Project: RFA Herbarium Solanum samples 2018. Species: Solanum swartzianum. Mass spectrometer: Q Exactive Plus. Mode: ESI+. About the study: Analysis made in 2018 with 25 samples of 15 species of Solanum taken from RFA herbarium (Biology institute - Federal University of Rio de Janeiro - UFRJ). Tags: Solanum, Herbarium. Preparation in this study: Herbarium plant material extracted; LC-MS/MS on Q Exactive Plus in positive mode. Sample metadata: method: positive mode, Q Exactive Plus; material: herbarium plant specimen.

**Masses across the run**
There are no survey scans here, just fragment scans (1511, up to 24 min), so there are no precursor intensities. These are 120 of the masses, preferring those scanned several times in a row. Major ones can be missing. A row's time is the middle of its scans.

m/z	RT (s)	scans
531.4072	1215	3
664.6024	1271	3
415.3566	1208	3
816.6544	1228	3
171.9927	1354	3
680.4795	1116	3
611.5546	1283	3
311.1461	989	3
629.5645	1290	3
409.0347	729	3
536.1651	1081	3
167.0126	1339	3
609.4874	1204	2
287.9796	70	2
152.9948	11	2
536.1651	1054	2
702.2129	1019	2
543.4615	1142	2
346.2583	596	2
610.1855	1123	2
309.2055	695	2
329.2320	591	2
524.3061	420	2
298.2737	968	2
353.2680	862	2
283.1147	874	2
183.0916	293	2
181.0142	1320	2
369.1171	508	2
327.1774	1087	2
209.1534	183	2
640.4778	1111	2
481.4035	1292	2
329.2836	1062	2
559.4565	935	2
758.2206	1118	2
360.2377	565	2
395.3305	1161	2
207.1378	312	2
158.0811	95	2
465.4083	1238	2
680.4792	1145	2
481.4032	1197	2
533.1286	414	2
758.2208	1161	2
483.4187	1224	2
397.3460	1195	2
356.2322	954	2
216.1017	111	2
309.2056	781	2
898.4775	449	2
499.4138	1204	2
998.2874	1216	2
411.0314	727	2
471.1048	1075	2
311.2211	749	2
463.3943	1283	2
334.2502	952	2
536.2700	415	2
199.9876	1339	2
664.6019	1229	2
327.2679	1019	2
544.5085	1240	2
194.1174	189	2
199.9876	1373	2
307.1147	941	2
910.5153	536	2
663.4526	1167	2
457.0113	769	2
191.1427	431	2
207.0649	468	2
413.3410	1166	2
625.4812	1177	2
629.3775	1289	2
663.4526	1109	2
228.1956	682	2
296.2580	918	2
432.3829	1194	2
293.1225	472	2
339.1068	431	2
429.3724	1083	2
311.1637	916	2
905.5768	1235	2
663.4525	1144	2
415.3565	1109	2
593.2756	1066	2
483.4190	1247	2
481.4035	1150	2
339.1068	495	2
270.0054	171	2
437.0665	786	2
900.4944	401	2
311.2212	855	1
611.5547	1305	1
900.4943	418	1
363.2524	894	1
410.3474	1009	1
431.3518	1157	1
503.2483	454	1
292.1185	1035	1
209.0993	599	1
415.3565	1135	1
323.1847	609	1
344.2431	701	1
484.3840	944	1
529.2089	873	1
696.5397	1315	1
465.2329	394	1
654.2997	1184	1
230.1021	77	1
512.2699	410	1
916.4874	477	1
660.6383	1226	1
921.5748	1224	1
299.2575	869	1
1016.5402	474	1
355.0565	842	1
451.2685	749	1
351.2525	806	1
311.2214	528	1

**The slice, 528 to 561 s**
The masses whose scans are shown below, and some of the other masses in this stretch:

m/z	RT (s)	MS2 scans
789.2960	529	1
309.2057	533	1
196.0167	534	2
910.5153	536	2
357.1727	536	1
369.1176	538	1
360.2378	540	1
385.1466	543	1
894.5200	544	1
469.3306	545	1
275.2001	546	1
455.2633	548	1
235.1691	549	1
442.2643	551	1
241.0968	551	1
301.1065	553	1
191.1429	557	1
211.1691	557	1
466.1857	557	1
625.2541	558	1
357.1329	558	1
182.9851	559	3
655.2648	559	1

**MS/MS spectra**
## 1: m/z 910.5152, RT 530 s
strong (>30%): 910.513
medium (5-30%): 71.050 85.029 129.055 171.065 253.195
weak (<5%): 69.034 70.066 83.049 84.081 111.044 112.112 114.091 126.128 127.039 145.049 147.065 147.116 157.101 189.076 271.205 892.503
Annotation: Best ion formula, uncertain: C47H76NO16+.
Annotated peaks: 910.513 = C47H76NO16+ (precursor) | 892.503 = C47H74NO15+ | 271.205 = C19H27O+ | 253.195 = C19H25+ | 189.076 = C8H13O5+ | 171.065 = C8H11O4+ | 157.101 = C12H13+ | 147.116 = C11H15+ | 147.065 = C6H11O4+ | 145.049 = C6H9O4+ | 129.055 = C6H9O3+ | 127.039 = C6H7O3+ | 126.128 = C8H16N+ | 114.091 = C6H12NO+ | 112.112 = C7H14N+ | 111.044 = C6H7O2+ | 85.029 = C4H5O2+ | 84.081 = C5H10N+ | 83.049 = C5H7O+ | 71.050 = C4H7O+ | 70.066 = C4H8N+ | 69.034 = C4H5O+
Structure candidates, most likely first: CC(=O)OC1CC(C)CN2C3CC4C5CC=C6CC(OC7OC(CO)C(OC8OC(C)C(O)C(O)C8O)C(O)C7OC7OC(C)C(O)C(O)C7O)CCC6(C)C5CCC4(C)C3C(C)C12 as [M+H]+, p=9% | Cc1c(CCC(C)COC2OC(CO)C(O)C(O)C2O)ccc2c1C1(C)CCC3C(CC=C4CC(OC5OC(CO)C(O)C(O)C5OC5OC(C)C(O)C(O)C5O)CCC43C)C1C2 as [M+NH4]+, p=4% | none of these, p=87%

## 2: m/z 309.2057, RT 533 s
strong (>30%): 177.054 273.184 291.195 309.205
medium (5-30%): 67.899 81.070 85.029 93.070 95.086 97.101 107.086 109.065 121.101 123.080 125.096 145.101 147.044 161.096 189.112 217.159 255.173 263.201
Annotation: Ion formula C18H29O4+; adduct and structure open.
Annotated peaks: 309.205 = C18H29O4+ (precursor) | 291.195 = C18H27O3+ | 273.184 = C18H25O2+ | 263.201 = C17H27O2+ | 255.173 = C18H23O+ | 217.159 = C15H21O+ | 189.112 = C9H17O4+ | 161.096 = C11H13O+ | 147.044 = C9H7O2+ | 145.101 = C11H13+ | 125.096 = C8H13O+ | 123.080 = C8H11O+ | 121.101 = C9H13+ | 109.065 = C7H9O+ | 107.086 = C8H11+ | 97.101 = C7H13+ | 95.086 = C7H11+ | 93.070 = C7H9+ | 85.029 = C4H5O2+ | 81.070 = C6H9+

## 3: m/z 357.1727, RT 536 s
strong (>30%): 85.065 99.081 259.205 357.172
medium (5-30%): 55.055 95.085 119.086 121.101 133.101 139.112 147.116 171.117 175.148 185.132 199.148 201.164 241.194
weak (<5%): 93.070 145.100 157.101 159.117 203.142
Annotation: Best ion formula, uncertain: C18H29O5S+.
Annotated peaks: 357.172 = C18H29O5S+ (precursor) | 259.205 = C18H27O+ | 201.164 = C15H21+ | 199.148 = C15H19+ | 185.132 = C14H17+ | 175.148 = C13H19+ | 171.117 = C13H15+ | 159.117 = C12H15+ | 147.116 = C11H15+ | 139.112 = C9H15O+ | 133.101 = C10H13+ | 121.101 = C9H13+ | 119.086 = C9H11+ | 99.081 = C6H11O+ | 95.085 = C7H11+ | 85.065 = C5H9O+ | 55.055 = C4H7+

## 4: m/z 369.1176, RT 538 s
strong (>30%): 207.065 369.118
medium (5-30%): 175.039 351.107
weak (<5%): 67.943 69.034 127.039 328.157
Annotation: Tentatively Sinapoylhexoside, COc1cc(C=CC(=O)OC2OC(CO)C(O)C(O)C2O)cc(OC)c1O or a related isomer (C17H22O10, [M+H-H2O]+). Likely class: Cinnamic acids and derivatives.
Annotated peaks: 369.118 = C17H21O9+ (precursor) | 351.107 = C17H19O8+ | 207.065 = C11H11O4+ | 175.039 = C10H7O3+ | 127.039 = C6H7O3+
Structure candidates for C17H22O10 [M+H-H2O]+, most likely first: Sinapoylhexoside, COc1cc(C=CC(=O)OC2OC(CO)C(O)C(O)C2O)cc(OC)c1O, p=20% | COc1cc(C=CC(=O)OC(C=O)C(O)C(O)C(O)CO)cc(OC)c1O, p=7% | COc1cc(C=CC(=O)OC2C(O)OC(CO)C(O)C2O)cc(OC)c1O (in silico), p=3% | none of these, p=70%

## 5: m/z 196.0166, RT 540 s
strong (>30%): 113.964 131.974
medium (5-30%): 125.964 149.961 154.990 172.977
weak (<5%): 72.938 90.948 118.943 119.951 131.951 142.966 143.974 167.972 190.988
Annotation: Likely inorganic or metal-containing ion.

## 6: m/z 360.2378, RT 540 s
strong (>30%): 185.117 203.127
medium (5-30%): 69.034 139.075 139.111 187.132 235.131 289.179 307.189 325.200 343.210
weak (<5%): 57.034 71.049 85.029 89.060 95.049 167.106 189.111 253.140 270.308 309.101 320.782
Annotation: Ion C18H34NO6+, likely [M+NH4]+ of C18H30O6; structure open. This scan alone may not settle the call.
Annotated peaks: 325.200 = C18H29O5+ | 289.179 = C18H25O3+ | 203.127 = C10H19O4+ | 189.111 = C9H17O4+ | 187.132 = C10H19O3+ | 185.117 = C10H17O3+ | 139.111 = C9H15O+ | 139.075 = C8H11O2+ | 95.049 = C6H7O+ | 69.034 = C4H5O+

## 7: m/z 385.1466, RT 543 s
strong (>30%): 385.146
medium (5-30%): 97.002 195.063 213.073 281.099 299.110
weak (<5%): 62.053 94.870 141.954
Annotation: [M+Na]+ of C16H26O9, probably CC(O)CC(=O)OC(C)CC(=O)OC(C)CC(=O)OC(C)CC(=O)O. Likely class: Carboxylic acids and derivatives.
Annotated peaks: 385.146 = C16H26NaO9+ (precursor) | 299.110 = C12H20NaO7+ | 281.099 = C12H18NaO6+ | 213.073 = C8H14NaO5+ | 195.063 = C8H12NaO4+
Structure candidates for C16H26O9 [M+Na]+, most likely first: CC(O)CC(=O)OC(C)CC(=O)OC(C)CC(=O)OC(C)CC(=O)O, p=76% | none of these, p=24%

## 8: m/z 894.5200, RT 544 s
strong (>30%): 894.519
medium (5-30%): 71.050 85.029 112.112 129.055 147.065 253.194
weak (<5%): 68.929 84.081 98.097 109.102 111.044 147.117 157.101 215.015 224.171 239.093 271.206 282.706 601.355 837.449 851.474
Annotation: Best ion formula, uncertain: C47H76NO15+.
Annotated peaks: 894.519 = C47H76NO15+ (precursor) | 253.194 = C19H25+ | 157.101 = C12H13+ | 147.117 = C11H15+ | 147.065 = C6H11O4+ | 129.055 = C6H9O3+ | 112.112 = C7H14N+ | 111.044 = C6H7O2+ | 109.102 = C8H13+ | 98.097 = C6H12N+ | 85.029 = C4H5O2+ | 84.081 = C5H10N+ | 71.050 = C4H7O+

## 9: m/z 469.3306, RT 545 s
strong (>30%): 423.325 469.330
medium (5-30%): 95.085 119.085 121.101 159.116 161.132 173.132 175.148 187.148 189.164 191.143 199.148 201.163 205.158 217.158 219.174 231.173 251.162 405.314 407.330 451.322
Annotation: Ion formula C30H45O4+; adduct and structure open.
Annotated peaks: 469.330 = C30H45O4+ (precursor) | 423.325 = C29H43O2+ | 407.330 = C29H43O+ | 405.314 = C29H41O+ | 231.173 = C16H23O+ | 219.174 = C15H23O+ | 217.158 = C15H21O+ | 205.158 = C14H21O+ | 201.163 = C15H21+ | 199.148 = C15H19+ | 191.143 = C13H19O+ | 189.164 = C14H21+ | 187.148 = C14H19+ | 175.148 = C13H19+ | 173.132 = C13H17+ | 161.132 = C12H17+ | 159.116 = C12H15+ | 121.101 = C9H13+ | 119.085 = C9H11+ | 95.085 = C7H11+

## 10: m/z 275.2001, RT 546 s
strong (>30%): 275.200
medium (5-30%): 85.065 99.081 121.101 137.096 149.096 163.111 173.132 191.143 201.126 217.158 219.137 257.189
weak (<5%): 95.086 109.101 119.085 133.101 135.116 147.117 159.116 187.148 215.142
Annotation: Ion formula C18H27O2+; adduct and structure open.
Annotated peaks: 275.200 = C18H27O2+ (precursor) | 257.189 = C18H25O+ | 219.137 = C14H19O2+ | 217.158 = C15H21O+ | 215.142 = C15H19O+ | 201.126 = C14H17O+ | 191.143 = C13H19O+ | 187.148 = C14H19+ | 173.132 = C13H17+ | 163.111 = C11H15O+ | 159.116 = C12H15+ | 149.096 = C10H13O+ | 147.117 = C11H15+ | 137.096 = C9H13O+ | 135.116 = C10H15+ | 133.101 = C10H13+ | 121.101 = C9H13+ | 119.085 = C9H11+ | 109.101 = C8H13+ | 99.081 = C6H11O+ | 95.086 = C7H11+ | 85.065 = C5H9O+

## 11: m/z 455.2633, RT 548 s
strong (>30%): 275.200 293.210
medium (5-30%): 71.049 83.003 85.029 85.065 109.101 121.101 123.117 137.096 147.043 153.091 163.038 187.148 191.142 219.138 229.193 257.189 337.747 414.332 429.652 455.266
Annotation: Ion C24H39O8+, likely [M+H]+ of C24H38O8; structure open.
Annotated peaks: 455.266 = C24H39O8+ (precursor) | 293.210 = C18H29O3+ | 275.200 = C18H27O2+ | 257.189 = C18H25O+ | 219.138 = C14H19O2+ | 191.142 = C13H19O+ | 187.148 = C14H19+ | 163.038 = C9H7O3+ | 153.091 = C9H13O2+ | 137.096 = C9H13O+ | 123.117 = C9H15+ | 121.101 = C9H13+ | 109.101 = C8H13+ | 85.065 = C5H9O+ | 85.029 = C4H5O2+ | 71.049 = C4H7O+

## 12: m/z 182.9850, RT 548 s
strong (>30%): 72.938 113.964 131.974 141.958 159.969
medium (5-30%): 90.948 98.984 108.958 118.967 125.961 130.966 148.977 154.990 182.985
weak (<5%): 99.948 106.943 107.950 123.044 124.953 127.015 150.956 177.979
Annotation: Likely inorganic or metal-containing ion.

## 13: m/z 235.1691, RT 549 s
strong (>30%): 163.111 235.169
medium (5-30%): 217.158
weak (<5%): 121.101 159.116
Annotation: Ion formula C15H23O2+; adduct and structure open.
Annotated peaks: 235.169 = C15H23O2+ (precursor) | 217.158 = C15H21O+ | 163.111 = C11H15O+

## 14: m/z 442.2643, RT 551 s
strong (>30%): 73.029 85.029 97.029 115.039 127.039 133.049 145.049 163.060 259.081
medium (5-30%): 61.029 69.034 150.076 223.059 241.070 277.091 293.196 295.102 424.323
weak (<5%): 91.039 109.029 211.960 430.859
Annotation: [M+NH4]+, C19H36O10, CCCCCCCCOC1OC(COC2OCC(O)C(O)C2O)C(O)C(O)C1O, 2-octoxy-6-[[(2S,3R,4S,5R)-3,4,5-trihydroxyoxan-2-yl]oxymethyl]oxane-3,4,5-triol [level 2] Isomers are not excluded. Class: Fatty Acyls.
Annotated peaks: 293.196 = C14H29O6+ | 241.070 = C11H13O6+ | 223.059 = C11H11O5+ | 163.060 = C6H11O5+ | 150.076 = C5H12NO4+ | 145.049 = C6H9O4+ | 133.049 = C5H9O4+ | 127.039 = C6H7O3+ | 115.039 = C5H7O3+ | 109.029 = C6H5O2+ | 97.029 = C5H5O2+ | 91.039 = C3H7O3+ | 85.029 = C4H5O2+ | 73.029 = C3H5O2+ | 69.034 = C4H5O+ | 61.029 = C2H5O2+

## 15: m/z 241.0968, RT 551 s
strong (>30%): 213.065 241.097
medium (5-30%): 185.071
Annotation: [M+H]+ of C14H12N2O2; best candidate, uncertain: CCOC(=O)c1cc2c(cn1)[nH]c1ccccc12.
Annotated peaks: 241.097 = C14H13N2O2+ (precursor) | 213.065 = C12H9N2O2+ | 185.071 = C11H9N2O+
Structure candidates for C14H12N2O2 [M+H]+, most likely first: CCOC(=O)c1cc2c(cn1)[nH]c1ccccc12, p=62% | 1-Ethoxycarbonyl-beta-carboline, CCOC(=O)c1nccc2c1[nH]c1ccccc12, p=19% | none of these, p=19%

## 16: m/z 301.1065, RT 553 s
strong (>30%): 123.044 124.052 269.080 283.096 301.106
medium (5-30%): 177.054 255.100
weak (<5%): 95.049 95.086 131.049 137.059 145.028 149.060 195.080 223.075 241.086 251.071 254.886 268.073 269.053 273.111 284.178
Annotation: Ion C17H17O5+, likely [M+H]+ of C17H16O5; structure open.
Annotated peaks: 301.106 = C17H17O5+ (precursor) | 283.096 = C17H15O4+ | 269.080 = C16H13O4+ | 255.100 = C16H15O3+ | 241.086 = C15H13O3+ | 223.075 = C15H11O2+ | 195.080 = C14H11O+ | 177.054 = C10H9O3+ | 149.060 = C9H9O2+ | 145.028 = C9H5O2+ | 137.059 = C8H9O2+ | 131.049 = C9H7O+ | 124.052 = C7H8O2+• | 123.044 = C7H7O2+ | 95.086 = C7H11+ | 95.049 = C6H7O+
Structure candidates for C17H16O5 [M+H]+, most likely first: COc1cc(C=C(C=O)Oc2ccccc2OC)ccc1O, p=42% | 2,3-bis(4-hydroxy-3-methoxyphenyl)prop-2-enal, COc1cc(C=C(C=O)c2ccc(O)c(OC)c2)ccc1O, p=3% | none of these, p=55%

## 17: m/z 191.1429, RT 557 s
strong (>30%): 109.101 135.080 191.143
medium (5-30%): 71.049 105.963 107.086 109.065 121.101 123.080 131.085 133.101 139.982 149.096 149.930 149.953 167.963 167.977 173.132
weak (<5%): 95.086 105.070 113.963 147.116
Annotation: Ion formula C13H19O+; adduct and structure open.
Annotated peaks: 191.143 = C13H19O+ (precursor) | 173.132 = C13H17+ | 149.096 = C10H13O+ | 147.116 = C11H15+ | 135.080 = C9H11O+ | 133.101 = C10H13+ | 131.085 = C10H11+ | 123.080 = C8H11O+ | 121.101 = C9H13+ | 109.101 = C8H13+ | 109.065 = C7H9O+ | 107.086 = C8H11+ | 105.070 = C8H9+ | 95.086 = C7H11+ | 71.049 = C4H7O+

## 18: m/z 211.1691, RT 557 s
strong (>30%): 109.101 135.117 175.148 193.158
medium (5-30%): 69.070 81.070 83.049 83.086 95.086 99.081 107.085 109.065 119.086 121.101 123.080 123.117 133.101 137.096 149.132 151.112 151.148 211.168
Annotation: Ion formula C13H23O2+; adduct and structure open.
Annotated peaks: 211.168 = C13H23O2+ (precursor) | 193.158 = C13H21O+ | 175.148 = C13H19+ | 151.148 = C11H19+ | 151.112 = C10H15O+ | 149.132 = C11H17+ | 137.096 = C9H13O+ | 135.117 = C10H15+ | 133.101 = C10H13+ | 123.117 = C9H15+ | 123.080 = C8H11O+ | 121.101 = C9H13+ | 109.101 = C8H13+ | 109.065 = C7H9O+ | 107.085 = C8H11+ | 99.081 = C6H11O+ | 95.086 = C7H11+ | 83.086 = C6H11+ | 83.049 = C5H7O+ | 81.070 = C6H9+ | 69.070 = C5H9+

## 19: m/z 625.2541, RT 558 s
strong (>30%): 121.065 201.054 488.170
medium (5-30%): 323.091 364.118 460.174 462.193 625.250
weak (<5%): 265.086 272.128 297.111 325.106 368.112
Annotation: Ion C36H37N2O8+, likely [M+H]+ of C36H36N2O8; structure open.
Annotated peaks: 625.250 = C36H37N2O8+ (precursor) | 488.170 = C28H26NO7+ | 460.174 = C27H26NO6+ | 368.112 = C20H18NO6+ | 364.118 = C21H18NO5+ | 323.091 = C19H15O5+ | 201.054 = C12H9O3+ | 121.065 = C8H9O+
Structure candidates for C36H36N2O8 [M+H]+, most likely first: Cannabisin D, COc1cc(C2c3cc(O)c(OC)cc3C=C(C(=O)NCCc3ccc(O)cc3)C2C(=O)NCCc2ccc(O)cc2)ccc1O, p=10% | Grossamide or its isomer, COc1cc(C2Oc3c(OC)cc(C=CC(=O)NCCc4ccc(O)cc4)cc3C2C(=O)NCCc2ccc(O)cc2)ccc1O, p=9% | Heliotropamide, COc1cc(C=C2C(=O)N(CCc3ccc(O)cc3)C(c3ccc(O)c(OC)c3)C2C(=O)NCCc2ccc(O)cc2)ccc1O, p=5% | COc1cc(C=C(C(=O)NCCc2ccc(O)cc2)C(=Cc2ccc(O)c(OC)c2)C(=O)NCCc2ccc(O)cc2)ccc1O, p=5% | COc1cc(C2c3cc(O)c(OC)cc3C(=CC(=O)NCCc3ccc(O)cc3)C2C(=O)NCCc2ccc(O)cc2)ccc1O, p=5% | none of these, p=66%

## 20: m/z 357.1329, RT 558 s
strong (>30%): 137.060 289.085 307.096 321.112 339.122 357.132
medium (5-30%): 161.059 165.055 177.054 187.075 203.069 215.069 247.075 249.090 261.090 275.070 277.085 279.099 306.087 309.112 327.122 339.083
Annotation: Ion formula C20H21O6+; adduct and structure open.
Annotated peaks: 357.132 = C20H21O6+ (precursor) | 339.122 = C20H19O5+ | 327.122 = C19H19O5+ | 321.112 = C20H17O4+ | 309.112 = C19H17O4+ | 307.096 = C19H15O4+ | 289.085 = C19H13O3+ | 277.085 = C18H13O3+ | 275.070 = C18H11O3+ | 261.090 = C18H13O2+ | 249.090 = C17H13O2+ | 247.075 = C17H11O2+ | 215.069 = C13H11O3+ | 203.069 = C12H11O3+ | 187.075 = C12H11O2+ | 177.054 = C10H9O3+ | 165.055 = C9H9O3+ | 161.059 = C10H9O2+ | 137.060 = C8H9O2+

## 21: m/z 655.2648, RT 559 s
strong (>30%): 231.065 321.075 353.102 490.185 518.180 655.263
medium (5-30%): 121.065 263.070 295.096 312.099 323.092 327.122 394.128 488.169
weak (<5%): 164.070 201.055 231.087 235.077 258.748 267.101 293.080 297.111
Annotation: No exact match. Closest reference: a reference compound, COc1cc(C2c3c(cc(OC)c(O)c3OC)C=C(C(=O)NCCc3ccc(O)cc3)C2C(=O)NCCc2ccc(O)cc2)cc(OC)c1O ([M+H]+ 685.2756), shifted by -30.0106 (-CH2O). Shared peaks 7, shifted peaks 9. So [M+H]+ of C37H38N2O9. Treat the relationship as a lead only.
Annotated peaks: 655.263 = C37H39N2O9+ (precursor) | 518.180 = C29H28NO8+ | 490.185 = C28H28NO7+ | 394.128 = C22H20NO6+ | 353.102 = C20H17O6+ | 327.122 = C19H19O5+ | 321.075 = C19H13O5+ | 297.111 = C18H17O4+ | 295.096 = C18H15O4+ | 293.080 = C18H13O4+ | 267.101 = C17H15O3+ | 263.070 = C17H11O3+ | 231.065 = C13H11O4+ | 201.055 = C12H9O3+ | 164.070 = C9H10NO2+ | 121.065 = C8H9O+

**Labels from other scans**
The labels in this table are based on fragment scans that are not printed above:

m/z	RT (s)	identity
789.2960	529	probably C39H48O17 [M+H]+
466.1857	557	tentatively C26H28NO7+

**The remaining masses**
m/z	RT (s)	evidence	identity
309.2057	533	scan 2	C18H29O4+
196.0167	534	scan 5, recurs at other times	probably an inorganic or metal-containing ion (perhaps background, or a peak's tail)
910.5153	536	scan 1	tentatively C47H76NO16+
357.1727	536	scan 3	tentatively C18H29O5S+
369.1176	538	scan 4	tentatively Sinapoylhexoside or an isomer, C17H22O10 [M+H-H2O]+
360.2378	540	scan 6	probably C18H30O6 [M+NH4]+
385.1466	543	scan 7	likely CC(O)CC(=O)OC(C)CC(=O)OC(C)CC(=O)OC(C)CC(=O)O, C16H26O9 [M+Na]+
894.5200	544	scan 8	tentatively C47H76NO15+
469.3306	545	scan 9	C30H45O4+
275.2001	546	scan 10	C18H27O2+
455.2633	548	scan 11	probably C24H38O8 [M+H]+
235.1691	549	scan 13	C15H23O2+
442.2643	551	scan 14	putatively 2-octoxy-6-[[(2S,3R,4S,5R)-3,4,5-trihydroxyoxan-2-yl]oxymethyl]oxane-3,4,5-triol or an isomer, C19H36O10 [M+NH4]+
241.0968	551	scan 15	tentatively CCOC(=O)c1cc2c(cn1)[nH]c1ccccc12, C14H12N2O2 [M+H]+
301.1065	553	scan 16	probably C17H16O5 [M+H]+
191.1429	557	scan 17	C13H19O+
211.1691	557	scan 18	C13H23O2+
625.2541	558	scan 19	probably C36H36N2O8 [M+H]+
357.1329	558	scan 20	C20H21O6+
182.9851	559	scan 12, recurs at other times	probably an inorganic or metal-containing ion (perhaps background, or a peak's tail)
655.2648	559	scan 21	probably C37H38N2O9 [M+H]+